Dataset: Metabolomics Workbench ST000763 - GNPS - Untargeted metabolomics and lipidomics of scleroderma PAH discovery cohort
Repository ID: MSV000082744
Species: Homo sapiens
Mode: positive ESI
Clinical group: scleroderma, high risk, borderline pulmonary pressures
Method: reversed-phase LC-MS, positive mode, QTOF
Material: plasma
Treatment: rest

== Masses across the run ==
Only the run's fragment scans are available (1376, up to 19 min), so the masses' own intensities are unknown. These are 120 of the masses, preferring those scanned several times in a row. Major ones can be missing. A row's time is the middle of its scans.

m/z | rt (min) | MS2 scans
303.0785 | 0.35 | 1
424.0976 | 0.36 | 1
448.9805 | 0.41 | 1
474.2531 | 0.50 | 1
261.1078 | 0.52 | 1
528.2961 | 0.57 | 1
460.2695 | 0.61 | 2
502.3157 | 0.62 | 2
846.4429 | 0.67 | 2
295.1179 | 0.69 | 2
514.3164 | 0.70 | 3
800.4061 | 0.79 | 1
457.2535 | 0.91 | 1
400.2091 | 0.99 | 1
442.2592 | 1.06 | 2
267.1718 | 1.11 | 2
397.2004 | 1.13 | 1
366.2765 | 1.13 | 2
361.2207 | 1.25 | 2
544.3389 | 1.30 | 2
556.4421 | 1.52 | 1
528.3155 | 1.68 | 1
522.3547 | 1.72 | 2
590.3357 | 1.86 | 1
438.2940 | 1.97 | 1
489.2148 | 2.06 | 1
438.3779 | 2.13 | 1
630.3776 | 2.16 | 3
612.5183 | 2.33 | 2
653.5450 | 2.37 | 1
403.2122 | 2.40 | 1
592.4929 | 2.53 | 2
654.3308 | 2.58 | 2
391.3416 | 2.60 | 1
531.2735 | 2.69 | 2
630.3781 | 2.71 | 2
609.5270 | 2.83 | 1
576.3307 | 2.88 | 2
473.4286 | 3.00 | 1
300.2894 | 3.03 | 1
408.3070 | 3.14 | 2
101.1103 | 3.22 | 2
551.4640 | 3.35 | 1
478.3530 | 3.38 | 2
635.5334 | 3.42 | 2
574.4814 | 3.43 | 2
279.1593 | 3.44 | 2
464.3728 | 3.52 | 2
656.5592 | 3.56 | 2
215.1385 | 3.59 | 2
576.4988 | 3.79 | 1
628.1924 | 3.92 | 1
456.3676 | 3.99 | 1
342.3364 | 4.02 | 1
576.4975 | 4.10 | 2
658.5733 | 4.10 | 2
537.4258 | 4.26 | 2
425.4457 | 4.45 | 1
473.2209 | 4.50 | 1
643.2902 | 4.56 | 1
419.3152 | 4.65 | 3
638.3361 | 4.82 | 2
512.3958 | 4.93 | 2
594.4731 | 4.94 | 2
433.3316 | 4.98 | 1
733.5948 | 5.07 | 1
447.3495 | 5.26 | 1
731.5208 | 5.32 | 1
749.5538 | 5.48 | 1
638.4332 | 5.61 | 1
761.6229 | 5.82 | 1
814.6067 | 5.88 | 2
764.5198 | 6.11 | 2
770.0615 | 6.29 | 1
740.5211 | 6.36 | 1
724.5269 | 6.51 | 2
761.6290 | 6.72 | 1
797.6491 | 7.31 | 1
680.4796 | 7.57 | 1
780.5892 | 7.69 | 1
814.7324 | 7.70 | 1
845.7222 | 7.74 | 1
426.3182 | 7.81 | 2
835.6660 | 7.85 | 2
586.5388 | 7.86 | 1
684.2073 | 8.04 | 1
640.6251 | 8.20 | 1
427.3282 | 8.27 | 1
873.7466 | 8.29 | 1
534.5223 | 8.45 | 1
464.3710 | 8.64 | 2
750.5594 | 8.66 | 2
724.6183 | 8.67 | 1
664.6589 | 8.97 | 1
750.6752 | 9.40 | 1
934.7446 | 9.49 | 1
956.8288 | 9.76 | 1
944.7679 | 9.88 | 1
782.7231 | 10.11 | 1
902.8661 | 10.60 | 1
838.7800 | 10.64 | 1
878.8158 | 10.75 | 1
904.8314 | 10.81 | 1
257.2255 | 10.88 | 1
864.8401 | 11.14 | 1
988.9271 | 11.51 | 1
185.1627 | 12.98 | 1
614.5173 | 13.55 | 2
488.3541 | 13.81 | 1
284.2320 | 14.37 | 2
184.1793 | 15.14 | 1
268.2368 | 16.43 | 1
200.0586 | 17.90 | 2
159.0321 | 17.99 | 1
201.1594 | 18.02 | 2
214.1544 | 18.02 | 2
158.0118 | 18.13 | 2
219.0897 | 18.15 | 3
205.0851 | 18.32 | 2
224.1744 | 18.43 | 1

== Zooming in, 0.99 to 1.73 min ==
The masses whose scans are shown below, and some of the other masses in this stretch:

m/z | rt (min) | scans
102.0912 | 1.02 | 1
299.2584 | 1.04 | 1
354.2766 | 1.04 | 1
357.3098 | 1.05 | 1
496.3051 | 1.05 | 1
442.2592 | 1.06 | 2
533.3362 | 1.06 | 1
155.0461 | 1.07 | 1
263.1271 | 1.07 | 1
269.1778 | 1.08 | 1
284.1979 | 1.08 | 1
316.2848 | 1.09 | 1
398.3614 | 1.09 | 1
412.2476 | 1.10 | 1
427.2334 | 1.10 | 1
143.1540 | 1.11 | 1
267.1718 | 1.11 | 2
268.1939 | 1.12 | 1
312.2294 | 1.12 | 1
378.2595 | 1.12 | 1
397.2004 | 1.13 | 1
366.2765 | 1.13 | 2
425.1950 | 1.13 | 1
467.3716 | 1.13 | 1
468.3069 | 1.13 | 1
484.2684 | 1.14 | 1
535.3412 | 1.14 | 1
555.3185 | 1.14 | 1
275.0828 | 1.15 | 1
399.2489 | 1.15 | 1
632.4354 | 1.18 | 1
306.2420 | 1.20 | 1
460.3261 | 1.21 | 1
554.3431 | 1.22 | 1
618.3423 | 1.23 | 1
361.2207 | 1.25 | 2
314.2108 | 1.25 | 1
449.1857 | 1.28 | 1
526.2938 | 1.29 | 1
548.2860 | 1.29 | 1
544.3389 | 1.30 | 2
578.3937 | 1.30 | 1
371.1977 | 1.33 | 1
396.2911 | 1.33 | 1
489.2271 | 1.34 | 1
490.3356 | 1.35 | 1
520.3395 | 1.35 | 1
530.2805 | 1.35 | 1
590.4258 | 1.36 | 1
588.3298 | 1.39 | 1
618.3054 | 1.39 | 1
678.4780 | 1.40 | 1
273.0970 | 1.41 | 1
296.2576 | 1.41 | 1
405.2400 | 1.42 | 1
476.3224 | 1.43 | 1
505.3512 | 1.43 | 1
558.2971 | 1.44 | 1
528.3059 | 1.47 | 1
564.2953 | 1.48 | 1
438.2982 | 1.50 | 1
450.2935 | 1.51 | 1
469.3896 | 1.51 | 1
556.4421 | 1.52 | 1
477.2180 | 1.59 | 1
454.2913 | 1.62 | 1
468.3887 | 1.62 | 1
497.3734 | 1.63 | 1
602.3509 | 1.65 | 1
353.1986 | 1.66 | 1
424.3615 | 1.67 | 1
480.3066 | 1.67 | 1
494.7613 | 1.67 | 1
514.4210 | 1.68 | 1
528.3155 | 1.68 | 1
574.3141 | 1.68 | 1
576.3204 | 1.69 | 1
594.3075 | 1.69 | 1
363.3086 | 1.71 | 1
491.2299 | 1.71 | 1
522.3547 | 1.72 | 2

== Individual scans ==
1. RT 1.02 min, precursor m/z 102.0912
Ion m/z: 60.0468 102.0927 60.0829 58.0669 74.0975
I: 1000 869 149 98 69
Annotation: Best ion formula, uncertain: C5H12NO+.

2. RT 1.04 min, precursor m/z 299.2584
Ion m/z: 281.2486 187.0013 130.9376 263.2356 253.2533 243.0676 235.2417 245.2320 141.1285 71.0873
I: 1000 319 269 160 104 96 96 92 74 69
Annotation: Best ion formula, uncertain: C18H35O3+. A better scan would help confirm this. Estimated probability 0.89.
Peaks: 235.2417 C17H31+ | 253.2533 C17H33O+ | 263.2356 C18H31O+ | 281.2486 C18H33O2+
Ranked candidates: 10-Oxooctadecanoic acid, CCCCCCCCC(=O)CCCCCCCCC(=O)O as [M+H]+ (9%) | 12-Oxooctadecanoic acid, CCCCCCC(=O)CCCCCCCCCCC(=O)O as [M+H]+ (7%) | rosaprostol, CCCCCCC1CCC(O)C1CCCCCCC(=O)O as [M+H]+ (7%) | 9-Oxooctadecanoic acid, CCCCCCCCCC(=O)CCCCCCCC(=O)O as [M+H]+ (4%) | 9,10-Dihydroxystearic acid, CCCCCCCCC(O)C(O)CCCCCCCC(=O)O as [M+H-H2O]+ (4%) | none of these (69%)

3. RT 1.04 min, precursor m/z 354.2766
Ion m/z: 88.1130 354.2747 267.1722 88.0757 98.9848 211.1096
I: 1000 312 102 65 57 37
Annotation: Low-mass fragments fit 88.1130 C5H14N+, 88.0757 C4H10NO+. Formula: undetermined. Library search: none.

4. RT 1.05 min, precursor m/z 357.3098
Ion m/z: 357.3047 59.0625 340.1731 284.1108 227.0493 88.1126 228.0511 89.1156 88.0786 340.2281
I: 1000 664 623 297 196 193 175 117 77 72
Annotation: Low-mass fragments fit 88.1126 C5H14N+. Formula: undetermined. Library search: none.

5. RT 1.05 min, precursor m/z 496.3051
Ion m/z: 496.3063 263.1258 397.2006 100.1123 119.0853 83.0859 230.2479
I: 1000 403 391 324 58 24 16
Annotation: Low-mass fragments fit 119.0853 C9H11+, 100.1123 C6H14N+, 83.0859 C6H11+. Formula: undetermined. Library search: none.

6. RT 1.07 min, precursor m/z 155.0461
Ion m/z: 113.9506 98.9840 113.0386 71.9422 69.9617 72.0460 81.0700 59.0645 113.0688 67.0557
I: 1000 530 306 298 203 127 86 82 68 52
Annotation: Reads as inorganic or metal-containing ion. Estimated probability 0.80.

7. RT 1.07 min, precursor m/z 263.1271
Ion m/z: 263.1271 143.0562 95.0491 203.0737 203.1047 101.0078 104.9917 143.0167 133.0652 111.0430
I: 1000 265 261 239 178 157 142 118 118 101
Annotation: Composition C15H19O4+; not identified further. A better scan would help confirm this.

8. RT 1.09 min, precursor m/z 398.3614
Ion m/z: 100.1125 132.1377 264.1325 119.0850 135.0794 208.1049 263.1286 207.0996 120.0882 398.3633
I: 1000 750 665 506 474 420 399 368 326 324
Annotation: Best ion formula, uncertain: C24H48NO3+. A better scan would help confirm this. Estimated probability 0.89.
Peaks: 100.1125 C6H14N+ | 119.0850 C9H11+ | 132.1377 C7H18NO+ | 135.0794 C9H11O+ | 398.3633 C24H48NO3+ (precursor)

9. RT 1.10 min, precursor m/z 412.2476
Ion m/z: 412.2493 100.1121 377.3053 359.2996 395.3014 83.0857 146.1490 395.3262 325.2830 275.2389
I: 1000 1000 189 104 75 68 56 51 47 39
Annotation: Low-mass fragments fit 100.1121 C6H14N+, 83.0857 C6H11+. Formula: undetermined. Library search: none.

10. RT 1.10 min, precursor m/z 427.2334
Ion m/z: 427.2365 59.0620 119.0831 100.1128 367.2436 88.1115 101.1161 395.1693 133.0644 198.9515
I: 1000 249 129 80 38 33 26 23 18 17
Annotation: Low-mass fragments fit 100.1128 C6H14N+, 88.1115 C5H14N+. Formula: undetermined. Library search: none.

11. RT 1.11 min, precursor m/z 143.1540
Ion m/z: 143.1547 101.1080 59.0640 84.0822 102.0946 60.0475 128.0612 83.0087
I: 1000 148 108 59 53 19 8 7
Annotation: C8H19N2+; most likely C8H18N2 as [M+H]+. No structure assigned.

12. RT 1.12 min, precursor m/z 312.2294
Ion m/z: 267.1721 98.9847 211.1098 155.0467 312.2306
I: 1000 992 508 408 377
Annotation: C14H35NO4P+; most likely C14H31O4P as [M+NH4]+. No structure assigned. Estimated probability 0.71. Likely class: Organic phosphoric acids and derivatives.
Peaks: 98.9847 H4O4P+ | 155.0467 C4H12O4P+ | 211.1098 C8H20O4P+ | 267.1721 C12H28O4P+ | 312.2306 C14H35NO4P+ (precursor)
Ranked candidates for C14H31O4P [M+NH4]+: dibutyl hexyl phosphate, CCCCCCOP(=O)(OCCCC)OCCCC (11%) | butyl ethyl octyl phosphate, CCCCCCCCOP(=O)(OCC)OCCCC (4%) | none of these (85%)

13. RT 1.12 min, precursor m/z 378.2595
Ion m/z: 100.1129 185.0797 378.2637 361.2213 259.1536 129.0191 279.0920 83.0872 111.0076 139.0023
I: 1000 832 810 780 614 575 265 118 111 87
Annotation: Low-mass fragments fit 129.0191 C5H5O4+, 111.0076 C5H3O3+, 100.1129 C6H14N+. Formula candidates: C17H36N3O6+ 0.23. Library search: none.

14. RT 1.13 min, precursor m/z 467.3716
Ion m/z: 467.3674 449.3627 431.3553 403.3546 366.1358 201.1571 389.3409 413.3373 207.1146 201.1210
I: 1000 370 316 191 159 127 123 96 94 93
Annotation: Mass differences fit H2O to 449.3627, CH2O2 + H2O to 403.3546. Formula: undetermined. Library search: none.

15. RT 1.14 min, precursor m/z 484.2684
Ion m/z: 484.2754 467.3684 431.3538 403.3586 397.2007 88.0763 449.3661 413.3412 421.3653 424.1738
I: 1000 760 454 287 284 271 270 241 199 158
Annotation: Low-mass fragments fit 88.0763 C4H10NO+. Formula: undetermined. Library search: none.

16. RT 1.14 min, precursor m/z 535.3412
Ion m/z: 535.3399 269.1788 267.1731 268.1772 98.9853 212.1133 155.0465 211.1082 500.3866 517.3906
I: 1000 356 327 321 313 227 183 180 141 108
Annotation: Best ion formula, uncertain: C24H55O8P2+. What was isolated is the M+2 isotope of that ion.

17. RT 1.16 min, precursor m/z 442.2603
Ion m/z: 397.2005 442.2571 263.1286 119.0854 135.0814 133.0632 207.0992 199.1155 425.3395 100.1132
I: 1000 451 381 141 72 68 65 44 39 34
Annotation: Low-mass fragments fit 135.0814 C9H11O+, 119.0854 C9H11+. Formula: undetermined. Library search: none.

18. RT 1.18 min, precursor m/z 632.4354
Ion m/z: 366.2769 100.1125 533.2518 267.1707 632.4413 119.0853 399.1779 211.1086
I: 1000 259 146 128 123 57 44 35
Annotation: Low-mass fragments fit 119.0853 C9H11+, 100.1125 C6H14N+. Formula: undetermined. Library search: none.

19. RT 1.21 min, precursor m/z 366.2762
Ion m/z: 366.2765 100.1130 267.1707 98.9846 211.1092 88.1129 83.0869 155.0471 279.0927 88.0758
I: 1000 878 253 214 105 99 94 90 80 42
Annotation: Best ion formula, uncertain: C18H41NO4P+. Estimated probability 0.69. Likely class: Organic phosphoric acids and derivatives.
Peaks: 88.0758 C4H10NO+ | 88.1129 C5H14N+ | 98.9846 H4O4P+ | 100.1130 C6H14N+ | 155.0471 C4H12O4P+ | 211.1092 C8H20O4P+ | 267.1707 C12H28O4P+ | 366.2765 C18H41NO4P+ (precursor)

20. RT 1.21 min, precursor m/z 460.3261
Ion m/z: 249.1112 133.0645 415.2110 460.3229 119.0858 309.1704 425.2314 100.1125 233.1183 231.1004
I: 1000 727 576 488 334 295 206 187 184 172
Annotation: Low-mass fragments fit 119.0858 C9H11+, 100.1125 C6H14N+. Formula: undetermined. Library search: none.

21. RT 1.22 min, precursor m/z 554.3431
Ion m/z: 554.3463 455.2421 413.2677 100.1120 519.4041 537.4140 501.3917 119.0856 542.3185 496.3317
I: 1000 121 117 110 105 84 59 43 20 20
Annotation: Low-mass fragments fit 119.0856 C9H11+, 100.1120 C6H14N+. Formula: undetermined. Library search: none.

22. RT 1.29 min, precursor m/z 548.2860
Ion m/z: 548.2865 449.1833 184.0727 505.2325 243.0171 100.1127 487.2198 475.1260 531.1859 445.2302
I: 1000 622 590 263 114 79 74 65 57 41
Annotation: Low-mass fragments fit 100.1127 C6H14N+. Formula: undetermined. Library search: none.

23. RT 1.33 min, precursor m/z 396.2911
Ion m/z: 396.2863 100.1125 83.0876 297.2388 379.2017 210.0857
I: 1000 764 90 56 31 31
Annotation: Low-mass fragments fit 100.1125 C6H14N+. Formula candidates: C26H38NO2+ 0.21. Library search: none.

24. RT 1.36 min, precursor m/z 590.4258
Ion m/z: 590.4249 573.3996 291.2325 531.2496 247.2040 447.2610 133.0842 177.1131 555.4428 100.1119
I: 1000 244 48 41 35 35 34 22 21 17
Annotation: [M+NH4]+ of C31H56O9; best candidate, uncertain: CCCCCCCCCc1ccc(OCCOCCOCCOCCOCCOCCOCCOCCO)cc1. A better scan would help confirm this. Estimated probability 0.54.
Peaks: 291.2325 C19H31O2+ | 447.2610 C22H39O9+ | 573.3996 C31H57O9+ | 590.4249 C31H60NO9+ (precursor)
Ranked candidates for C31H56O9 [M+NH4]+: CCCCCCCCCc1ccc(OCCOCCOCCOCCOCCOCCOCCOCCO)cc1 (54%) | CCCCC(CCCC)c1ccc(OCCOCCOCCOCCOCCOCCOCCOCCO)cc1 (3%) | none of these (43%)

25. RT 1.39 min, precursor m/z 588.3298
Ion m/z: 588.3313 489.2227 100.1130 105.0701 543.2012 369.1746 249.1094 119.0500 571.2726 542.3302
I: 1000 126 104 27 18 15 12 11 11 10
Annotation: Low-mass fragments fit 105.0701 C8H9+, 100.1130 C6H14N+. Formula: undetermined. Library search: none.

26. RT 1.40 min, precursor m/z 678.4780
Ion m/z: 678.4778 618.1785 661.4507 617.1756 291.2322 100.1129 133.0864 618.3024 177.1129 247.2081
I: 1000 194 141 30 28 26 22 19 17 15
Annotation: Composition C35H68NO11+; not identified further.

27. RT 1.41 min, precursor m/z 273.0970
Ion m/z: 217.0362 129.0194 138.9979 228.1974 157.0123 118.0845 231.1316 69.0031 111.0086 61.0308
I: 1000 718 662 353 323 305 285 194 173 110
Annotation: Best ion formula, uncertain: C12H17O7+. A better scan would help confirm this.

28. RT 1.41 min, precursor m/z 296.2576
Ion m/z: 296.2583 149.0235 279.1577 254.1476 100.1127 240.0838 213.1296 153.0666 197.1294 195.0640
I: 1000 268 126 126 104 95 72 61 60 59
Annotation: Best ion formula, uncertain: C18H34NO2+.

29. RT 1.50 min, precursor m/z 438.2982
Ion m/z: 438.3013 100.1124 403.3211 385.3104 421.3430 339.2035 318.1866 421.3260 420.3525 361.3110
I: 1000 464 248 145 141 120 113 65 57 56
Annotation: Low-mass fragments fit 100.1124 C6H14N+. Formula: undetermined. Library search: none.

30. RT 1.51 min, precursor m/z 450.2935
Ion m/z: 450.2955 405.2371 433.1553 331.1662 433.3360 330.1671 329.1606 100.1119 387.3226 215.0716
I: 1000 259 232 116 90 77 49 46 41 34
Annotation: Mass differences fit C2H7N to 405.2371. Low-mass fragments fit 100.1119 C6H14N+. Formula: undetermined. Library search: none.

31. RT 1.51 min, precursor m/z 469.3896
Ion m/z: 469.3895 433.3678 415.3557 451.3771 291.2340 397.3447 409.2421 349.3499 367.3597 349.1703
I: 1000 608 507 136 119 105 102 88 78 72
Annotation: C28H53O5+; most likely C28H52O5 as [M+H]+. No structure assigned. Estimated probability 0.85.
Peaks: 397.3447 C28H45O+ | 415.3557 C28H47O2+ | 433.3678 C28H49O3+ | 451.3771 C28H51O4+ | 469.3895 C28H53O5+ (precursor)

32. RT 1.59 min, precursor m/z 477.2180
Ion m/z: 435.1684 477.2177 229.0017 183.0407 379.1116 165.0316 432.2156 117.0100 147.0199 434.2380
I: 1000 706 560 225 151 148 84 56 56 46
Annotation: Best ion formula, uncertain: C22H39O7P2+. Estimated probability 0.74.
Peaks: 147.0199 C5H8O3P+ | 165.0316 C5H10O4P+ | 229.0017 C5H11O6P2+ | 435.1684 C19H33O7P2+ | 477.2177 C22H39O7P2+ (precursor)

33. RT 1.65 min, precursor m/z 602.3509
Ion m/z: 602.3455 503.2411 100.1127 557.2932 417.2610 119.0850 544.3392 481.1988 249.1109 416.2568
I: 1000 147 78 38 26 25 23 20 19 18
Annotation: Mass differences fit C2H7N to 557.2932. Low-mass fragments fit 119.0850 C9H11+, 100.1127 C6H14N+. Formula: undetermined. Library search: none.

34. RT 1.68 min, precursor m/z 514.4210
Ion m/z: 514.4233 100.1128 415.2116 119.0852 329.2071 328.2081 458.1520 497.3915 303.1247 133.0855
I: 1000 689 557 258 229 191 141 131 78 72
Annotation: Low-mass fragments fit 119.0852 C9H11+, 100.1128 C6H14N+. Formula: undetermined. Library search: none.

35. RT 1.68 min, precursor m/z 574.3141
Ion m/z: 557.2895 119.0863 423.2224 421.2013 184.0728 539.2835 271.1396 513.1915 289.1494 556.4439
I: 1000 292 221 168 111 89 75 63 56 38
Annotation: Mass differences fit NH3 to 557.2895. Low-mass fragments fit 119.0863 C9H11+. Formula candidates: C27H48N3O8S+ 0.28. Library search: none.

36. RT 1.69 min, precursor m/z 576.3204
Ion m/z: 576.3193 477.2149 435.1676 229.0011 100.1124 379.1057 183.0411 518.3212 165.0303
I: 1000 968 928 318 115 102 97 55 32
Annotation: Low-mass fragments fit 100.1124 C6H14N+. Formula candidates: C28H52NO7P2+ 0.23. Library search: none.

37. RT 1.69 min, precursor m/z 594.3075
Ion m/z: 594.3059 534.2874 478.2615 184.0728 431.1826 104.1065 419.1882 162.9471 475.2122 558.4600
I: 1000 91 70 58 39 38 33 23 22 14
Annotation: Mass differences fit C2H4O2 to 534.2874. Low-mass fragments fit 104.1065 C5H14NO+. Formula: undetermined. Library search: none.

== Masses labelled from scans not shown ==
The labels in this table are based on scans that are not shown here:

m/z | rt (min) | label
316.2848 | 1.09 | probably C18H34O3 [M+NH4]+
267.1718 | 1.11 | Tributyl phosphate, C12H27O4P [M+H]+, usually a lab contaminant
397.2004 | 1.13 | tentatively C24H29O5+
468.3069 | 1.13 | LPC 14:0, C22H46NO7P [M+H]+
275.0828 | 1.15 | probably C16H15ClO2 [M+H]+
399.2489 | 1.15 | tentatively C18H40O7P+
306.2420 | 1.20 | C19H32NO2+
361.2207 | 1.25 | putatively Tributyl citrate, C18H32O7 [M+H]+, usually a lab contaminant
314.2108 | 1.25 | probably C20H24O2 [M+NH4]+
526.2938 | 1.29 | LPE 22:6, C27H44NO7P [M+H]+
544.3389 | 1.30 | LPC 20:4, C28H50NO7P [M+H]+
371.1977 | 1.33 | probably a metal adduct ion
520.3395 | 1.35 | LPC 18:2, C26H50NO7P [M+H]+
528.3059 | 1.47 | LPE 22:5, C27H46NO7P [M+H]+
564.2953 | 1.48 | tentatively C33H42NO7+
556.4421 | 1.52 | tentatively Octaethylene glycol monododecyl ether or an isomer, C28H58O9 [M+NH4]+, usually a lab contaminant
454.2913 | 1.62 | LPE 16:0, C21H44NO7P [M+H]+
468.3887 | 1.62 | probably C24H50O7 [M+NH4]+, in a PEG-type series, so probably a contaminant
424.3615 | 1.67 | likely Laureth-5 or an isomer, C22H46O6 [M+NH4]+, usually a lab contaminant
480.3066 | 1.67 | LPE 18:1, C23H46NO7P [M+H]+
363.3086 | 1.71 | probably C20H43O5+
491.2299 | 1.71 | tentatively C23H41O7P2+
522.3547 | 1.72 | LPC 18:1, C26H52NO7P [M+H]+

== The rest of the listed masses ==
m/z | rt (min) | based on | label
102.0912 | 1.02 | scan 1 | tentatively C5H12NO+
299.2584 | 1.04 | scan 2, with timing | probably [M+H]+ of the molecule that gives 316.2848 (C18H34O3)
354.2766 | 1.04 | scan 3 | not assigned
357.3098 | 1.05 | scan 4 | not assigned
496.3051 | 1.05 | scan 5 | not assigned
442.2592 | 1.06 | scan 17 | not assigned
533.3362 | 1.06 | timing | probably [2M+H]+ of the molecule that gives 267.1718 (Tributyl phosphate), usually a lab contaminant
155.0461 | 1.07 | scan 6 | probably an inorganic or metal-containing ion
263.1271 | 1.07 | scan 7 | probably C15H19O4+
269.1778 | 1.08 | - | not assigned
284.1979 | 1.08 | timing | probably [M+NH4]+ of the molecule that gives 267.1718 (Tributyl phosphate), usually a lab contaminant
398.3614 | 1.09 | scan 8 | tentatively C24H48NO3+
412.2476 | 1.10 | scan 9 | not assigned
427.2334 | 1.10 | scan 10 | not assigned
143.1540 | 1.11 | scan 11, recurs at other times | probably C8H18N2 [M+H]+ (perhaps background, or a peak's tail)
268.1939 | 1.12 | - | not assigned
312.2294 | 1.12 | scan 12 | probably C14H31O4P [M+NH4]+
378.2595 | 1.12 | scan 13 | not assigned
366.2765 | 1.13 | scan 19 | tentatively C18H41NO4P+
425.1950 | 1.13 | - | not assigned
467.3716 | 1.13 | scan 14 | not assigned
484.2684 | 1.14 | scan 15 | not assigned
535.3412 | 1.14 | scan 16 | perhaps an isotope peak of C24H55O8P2+
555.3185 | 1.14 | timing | probably [2M+Na]+ of the molecule that gives 267.1718 (Tributyl phosphate), usually a lab contaminant
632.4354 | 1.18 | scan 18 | not assigned
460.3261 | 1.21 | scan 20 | not assigned
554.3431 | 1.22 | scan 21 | not assigned
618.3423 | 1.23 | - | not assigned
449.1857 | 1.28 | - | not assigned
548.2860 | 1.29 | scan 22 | not assigned
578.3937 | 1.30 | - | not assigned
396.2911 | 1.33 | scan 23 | not assigned
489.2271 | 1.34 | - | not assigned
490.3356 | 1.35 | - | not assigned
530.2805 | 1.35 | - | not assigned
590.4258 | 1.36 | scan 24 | tentatively CCCCCCCCCc1ccc(OCCOCCOCCOCCOCCOCCOCCOCCO)cc1, C31H56O9 [M+NH4]+, usually a lab contaminant
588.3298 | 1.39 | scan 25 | not assigned
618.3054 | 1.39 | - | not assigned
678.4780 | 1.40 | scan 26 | probably C35H68NO11+
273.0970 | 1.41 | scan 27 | tentatively C12H17O7+
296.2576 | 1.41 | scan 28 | tentatively C18H34NO2+
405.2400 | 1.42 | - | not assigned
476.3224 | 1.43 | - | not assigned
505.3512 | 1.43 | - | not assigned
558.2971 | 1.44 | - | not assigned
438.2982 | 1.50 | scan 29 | not assigned
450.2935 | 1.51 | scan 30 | not assigned
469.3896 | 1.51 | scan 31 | probably C28H52O5 [M+H]+
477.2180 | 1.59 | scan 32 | tentatively C22H39O7P2+
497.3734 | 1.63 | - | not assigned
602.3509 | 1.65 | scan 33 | not assigned
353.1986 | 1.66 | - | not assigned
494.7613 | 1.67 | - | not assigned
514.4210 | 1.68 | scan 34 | not assigned
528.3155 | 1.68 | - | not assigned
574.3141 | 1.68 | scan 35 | not assigned
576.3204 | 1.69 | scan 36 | not assigned
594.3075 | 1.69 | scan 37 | not assigned

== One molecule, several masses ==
- At 1.09 min, 2 masses probably come from one molecule, C18H34O3: 316.2848 [M+NH4]+ and 299.2584 [M+H]+.
- At 1.11 min, 4 masses probably come from one molecule, Tributyl phosphate (C12H27O4P), usually a lab contaminant: 267.1718 [M+H]+, 284.1979 [M+NH4]+, 533.3362 [2M+H]+ and 555.3185 [2M+Na]+.